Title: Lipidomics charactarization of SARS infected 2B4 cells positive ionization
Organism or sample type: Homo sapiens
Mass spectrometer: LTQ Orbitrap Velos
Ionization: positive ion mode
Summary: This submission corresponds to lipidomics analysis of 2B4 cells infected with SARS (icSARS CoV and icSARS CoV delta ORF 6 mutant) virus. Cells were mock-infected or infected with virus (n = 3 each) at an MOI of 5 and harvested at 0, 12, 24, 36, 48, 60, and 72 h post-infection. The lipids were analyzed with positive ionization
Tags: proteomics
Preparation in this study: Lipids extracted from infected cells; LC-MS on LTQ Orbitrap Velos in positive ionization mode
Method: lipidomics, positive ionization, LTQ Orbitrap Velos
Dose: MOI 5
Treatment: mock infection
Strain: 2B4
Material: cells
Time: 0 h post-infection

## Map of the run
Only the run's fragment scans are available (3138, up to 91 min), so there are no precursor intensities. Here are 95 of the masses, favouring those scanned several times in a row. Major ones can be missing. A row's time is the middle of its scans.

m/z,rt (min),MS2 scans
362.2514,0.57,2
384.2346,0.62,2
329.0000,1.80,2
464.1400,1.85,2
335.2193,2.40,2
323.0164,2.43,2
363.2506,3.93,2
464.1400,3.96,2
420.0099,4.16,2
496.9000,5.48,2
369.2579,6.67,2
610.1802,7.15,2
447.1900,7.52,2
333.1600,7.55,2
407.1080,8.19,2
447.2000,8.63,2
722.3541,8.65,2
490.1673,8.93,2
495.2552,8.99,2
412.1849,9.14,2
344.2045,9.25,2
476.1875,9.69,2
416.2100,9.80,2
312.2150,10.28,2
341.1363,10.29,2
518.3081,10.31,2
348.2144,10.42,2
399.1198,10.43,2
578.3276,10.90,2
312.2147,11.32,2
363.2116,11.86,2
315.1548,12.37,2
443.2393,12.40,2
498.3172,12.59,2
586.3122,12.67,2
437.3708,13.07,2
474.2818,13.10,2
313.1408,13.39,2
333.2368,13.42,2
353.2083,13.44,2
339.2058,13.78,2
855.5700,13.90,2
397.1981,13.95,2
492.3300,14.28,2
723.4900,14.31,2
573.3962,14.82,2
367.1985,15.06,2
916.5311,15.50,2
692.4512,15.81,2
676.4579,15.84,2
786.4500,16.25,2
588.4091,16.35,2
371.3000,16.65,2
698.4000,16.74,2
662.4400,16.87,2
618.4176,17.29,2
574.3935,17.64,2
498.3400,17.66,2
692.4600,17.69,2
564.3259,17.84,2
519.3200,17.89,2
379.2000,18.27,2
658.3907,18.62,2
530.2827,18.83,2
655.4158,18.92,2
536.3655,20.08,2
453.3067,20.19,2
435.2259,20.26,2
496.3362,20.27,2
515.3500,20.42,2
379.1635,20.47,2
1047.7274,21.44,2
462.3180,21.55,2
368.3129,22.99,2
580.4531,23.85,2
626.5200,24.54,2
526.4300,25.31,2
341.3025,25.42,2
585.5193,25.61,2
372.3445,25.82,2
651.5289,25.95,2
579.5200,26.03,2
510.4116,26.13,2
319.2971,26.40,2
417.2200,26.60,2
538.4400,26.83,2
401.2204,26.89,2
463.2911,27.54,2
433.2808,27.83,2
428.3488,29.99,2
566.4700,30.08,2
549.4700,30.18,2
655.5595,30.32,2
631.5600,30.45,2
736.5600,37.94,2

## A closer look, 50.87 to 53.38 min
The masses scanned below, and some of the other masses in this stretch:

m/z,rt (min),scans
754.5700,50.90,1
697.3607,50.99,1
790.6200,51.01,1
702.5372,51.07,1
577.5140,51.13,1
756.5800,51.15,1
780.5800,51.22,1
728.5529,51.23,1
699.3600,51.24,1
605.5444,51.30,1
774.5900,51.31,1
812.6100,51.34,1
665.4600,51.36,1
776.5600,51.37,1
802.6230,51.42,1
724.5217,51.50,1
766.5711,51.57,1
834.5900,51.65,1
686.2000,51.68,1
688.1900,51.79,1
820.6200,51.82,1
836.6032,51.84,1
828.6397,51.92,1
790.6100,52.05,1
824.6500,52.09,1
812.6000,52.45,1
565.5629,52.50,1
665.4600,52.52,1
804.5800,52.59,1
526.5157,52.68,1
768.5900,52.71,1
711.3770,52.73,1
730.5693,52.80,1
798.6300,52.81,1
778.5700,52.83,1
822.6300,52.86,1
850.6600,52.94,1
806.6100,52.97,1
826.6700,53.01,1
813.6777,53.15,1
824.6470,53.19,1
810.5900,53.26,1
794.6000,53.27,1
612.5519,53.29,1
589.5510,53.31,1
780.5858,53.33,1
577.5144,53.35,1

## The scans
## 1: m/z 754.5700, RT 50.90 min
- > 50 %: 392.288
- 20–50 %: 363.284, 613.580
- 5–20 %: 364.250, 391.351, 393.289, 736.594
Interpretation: The ion is C43H81NO7P+. Confidence 0.97. Likely class: Glycerophospholipids. This scan alone may not settle the call.
Annotated peaks:
m/z 392.288 C20H43NO4P+

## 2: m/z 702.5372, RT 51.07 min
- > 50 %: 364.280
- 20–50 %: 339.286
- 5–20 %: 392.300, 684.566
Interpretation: Best ion formula, uncertain: C39H77NO7P+. This scan alone may not settle the call.

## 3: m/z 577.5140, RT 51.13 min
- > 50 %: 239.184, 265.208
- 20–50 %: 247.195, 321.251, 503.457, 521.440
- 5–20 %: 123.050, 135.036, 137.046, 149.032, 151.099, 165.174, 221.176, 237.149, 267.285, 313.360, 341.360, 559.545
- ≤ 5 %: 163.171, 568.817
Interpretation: Best ion formula, uncertain: C37H69O4+. This scan alone may not settle the call.

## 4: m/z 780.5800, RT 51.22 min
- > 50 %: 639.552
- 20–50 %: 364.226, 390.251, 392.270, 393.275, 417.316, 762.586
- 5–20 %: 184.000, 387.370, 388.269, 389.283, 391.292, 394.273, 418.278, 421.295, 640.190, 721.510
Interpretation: Best ion formula, uncertain: C45H83NO7P+. This scan alone may not settle the call.

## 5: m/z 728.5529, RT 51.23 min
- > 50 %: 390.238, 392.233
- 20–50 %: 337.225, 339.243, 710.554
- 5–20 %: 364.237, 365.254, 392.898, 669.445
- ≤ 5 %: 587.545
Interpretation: Best ion formula, uncertain: C41H79NO7P+. Confidence 0.84. Likely class: Glycerophospholipids. This scan alone may not settle the call.
Annotated peaks:
m/z 390.238 C19H37NO5P+

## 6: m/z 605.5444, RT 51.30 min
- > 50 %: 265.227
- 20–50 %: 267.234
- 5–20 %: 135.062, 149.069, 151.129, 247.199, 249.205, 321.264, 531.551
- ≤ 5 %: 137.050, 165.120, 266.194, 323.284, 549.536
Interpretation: Best ion formula, uncertain: C39H73O4+. This scan alone may not settle the call.

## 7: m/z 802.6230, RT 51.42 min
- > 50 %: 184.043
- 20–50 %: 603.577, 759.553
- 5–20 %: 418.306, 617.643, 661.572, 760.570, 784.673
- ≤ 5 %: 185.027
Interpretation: Best ion formula, uncertain: C45H89NO8P+. This scan alone may not settle the call. Confidence 0.64.
Annotated peaks:
m/z 661.572 C42H77O5+
m/z 603.577 C37H80O3P+

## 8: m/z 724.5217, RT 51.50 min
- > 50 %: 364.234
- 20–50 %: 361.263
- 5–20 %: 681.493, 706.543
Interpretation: Best ion formula, uncertain: C41H75NO7P+. Confidence 0.81. Likely class: Glycerophospholipids. This scan alone may not settle the call.

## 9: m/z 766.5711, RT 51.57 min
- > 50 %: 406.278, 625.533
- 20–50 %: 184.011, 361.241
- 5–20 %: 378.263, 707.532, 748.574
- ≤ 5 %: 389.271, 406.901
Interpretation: Best ion formula, uncertain: C44H81NO7P+. This scan alone may not settle the call.

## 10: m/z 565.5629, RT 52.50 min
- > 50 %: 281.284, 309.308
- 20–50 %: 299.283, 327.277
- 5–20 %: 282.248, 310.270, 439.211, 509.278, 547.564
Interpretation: The ion is C36H73N2O2+. This scan alone may not settle the call. Much of the strong signal is not assigned to this ion.

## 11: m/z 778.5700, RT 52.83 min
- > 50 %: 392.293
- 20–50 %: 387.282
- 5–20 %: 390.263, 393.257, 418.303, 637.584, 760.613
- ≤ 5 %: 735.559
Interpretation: Best ion formula, uncertain: C45H81NO7P+. Confidence 0.83. Likely class: Glycerophospholipids.
Annotated peaks:
m/z 393.257 C30H33+
m/z 392.293 C27H38NO+
m/z 390.263 C23H36NO4+

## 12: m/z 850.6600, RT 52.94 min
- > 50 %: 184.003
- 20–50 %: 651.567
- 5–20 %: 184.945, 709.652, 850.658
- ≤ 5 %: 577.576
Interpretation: Best ion formula, uncertain: C50H93NO7P+. This scan alone may not settle the call.

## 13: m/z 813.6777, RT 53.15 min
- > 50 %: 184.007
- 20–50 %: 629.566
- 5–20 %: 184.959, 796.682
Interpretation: Best ion formula, uncertain: C47H94N2O6P+. This scan alone may not settle the call. Confidence 0.69.

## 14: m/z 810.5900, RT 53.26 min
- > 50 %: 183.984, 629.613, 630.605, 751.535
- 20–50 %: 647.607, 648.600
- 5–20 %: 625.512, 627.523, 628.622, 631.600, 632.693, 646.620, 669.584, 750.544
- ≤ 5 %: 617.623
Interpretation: Best ion formula, uncertain: C46H85NO8P+. This scan alone may not settle the call.

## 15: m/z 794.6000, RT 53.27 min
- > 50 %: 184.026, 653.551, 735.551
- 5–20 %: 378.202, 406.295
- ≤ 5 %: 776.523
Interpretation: Best ion formula, uncertain: C46H85NO7P+. This scan alone may not settle the call.

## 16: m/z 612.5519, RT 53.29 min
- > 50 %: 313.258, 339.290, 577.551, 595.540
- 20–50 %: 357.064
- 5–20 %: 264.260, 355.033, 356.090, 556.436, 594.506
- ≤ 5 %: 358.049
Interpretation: The ion is C37H74NO5+. Much of the strong signal is not assigned to this ion.

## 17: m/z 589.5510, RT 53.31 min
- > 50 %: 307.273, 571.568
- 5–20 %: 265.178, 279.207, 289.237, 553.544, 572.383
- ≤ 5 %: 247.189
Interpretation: The ion is C39H73O3+. This scan alone may not settle the call. Much of the strong signal is not assigned to this ion.

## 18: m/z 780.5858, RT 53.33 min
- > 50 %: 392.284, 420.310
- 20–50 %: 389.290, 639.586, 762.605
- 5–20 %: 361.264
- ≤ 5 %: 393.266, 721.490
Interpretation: The ion is C45H83NO7P+. This scan alone may not settle the call.

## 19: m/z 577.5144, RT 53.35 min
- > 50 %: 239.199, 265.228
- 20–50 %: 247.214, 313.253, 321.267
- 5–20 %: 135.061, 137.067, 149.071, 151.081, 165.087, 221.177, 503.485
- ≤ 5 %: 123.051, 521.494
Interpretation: The ion is C37H69O4+. This scan alone may not settle the call.

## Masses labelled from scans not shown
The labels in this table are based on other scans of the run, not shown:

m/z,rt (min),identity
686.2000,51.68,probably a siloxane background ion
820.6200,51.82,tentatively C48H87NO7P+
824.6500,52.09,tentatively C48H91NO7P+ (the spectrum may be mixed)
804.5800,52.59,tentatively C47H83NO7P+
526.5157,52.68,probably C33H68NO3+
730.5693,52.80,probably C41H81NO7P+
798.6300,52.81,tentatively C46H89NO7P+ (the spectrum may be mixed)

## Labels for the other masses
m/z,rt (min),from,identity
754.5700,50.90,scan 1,probably C43H81NO7P+
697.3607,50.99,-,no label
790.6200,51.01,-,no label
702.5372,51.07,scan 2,tentatively C39H77NO7P+
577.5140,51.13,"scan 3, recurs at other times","tentatively C37H69O4+ (perhaps background, or a peak's tail)"
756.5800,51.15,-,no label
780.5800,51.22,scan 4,tentatively C45H83NO7P+
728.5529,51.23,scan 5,tentatively C41H79NO7P+
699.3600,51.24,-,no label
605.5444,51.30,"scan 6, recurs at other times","tentatively C39H73O4+ (perhaps background, or a peak's tail)"
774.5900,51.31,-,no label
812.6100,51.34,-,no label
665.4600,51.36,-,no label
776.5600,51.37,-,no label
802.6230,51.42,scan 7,tentatively C45H89NO8P+
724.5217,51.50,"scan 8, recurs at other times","tentatively C41H75NO7P+ (perhaps background, or a peak's tail)"
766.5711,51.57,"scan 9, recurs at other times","tentatively C44H81NO7P+ (perhaps background, or a peak's tail)"
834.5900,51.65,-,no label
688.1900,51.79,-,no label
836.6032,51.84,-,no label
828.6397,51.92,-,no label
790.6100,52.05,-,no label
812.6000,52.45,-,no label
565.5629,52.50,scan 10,probably C36H73N2O2+ (the spectrum may be mixed)
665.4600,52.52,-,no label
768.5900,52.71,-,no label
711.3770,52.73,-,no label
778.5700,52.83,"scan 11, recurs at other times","tentatively C45H81NO7P+ (perhaps background, or a peak's tail)"
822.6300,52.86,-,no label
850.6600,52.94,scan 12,tentatively C50H93NO7P+
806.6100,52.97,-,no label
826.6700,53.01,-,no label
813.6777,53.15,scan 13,tentatively C47H94N2O6P+
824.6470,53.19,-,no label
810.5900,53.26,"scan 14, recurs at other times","tentatively C46H85NO8P+ (perhaps background, or a peak's tail)"
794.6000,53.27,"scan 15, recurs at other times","tentatively C46H85NO7P+ (perhaps background, or a peak's tail)"
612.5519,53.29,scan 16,probably C37H74NO5+ (the spectrum may be mixed)
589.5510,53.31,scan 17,probably C39H73O3+ (the spectrum may be mixed)
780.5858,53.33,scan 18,probably C45H83NO7P+
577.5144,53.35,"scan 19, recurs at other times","probably C37H69O4+ (perhaps background, or a peak's tail)"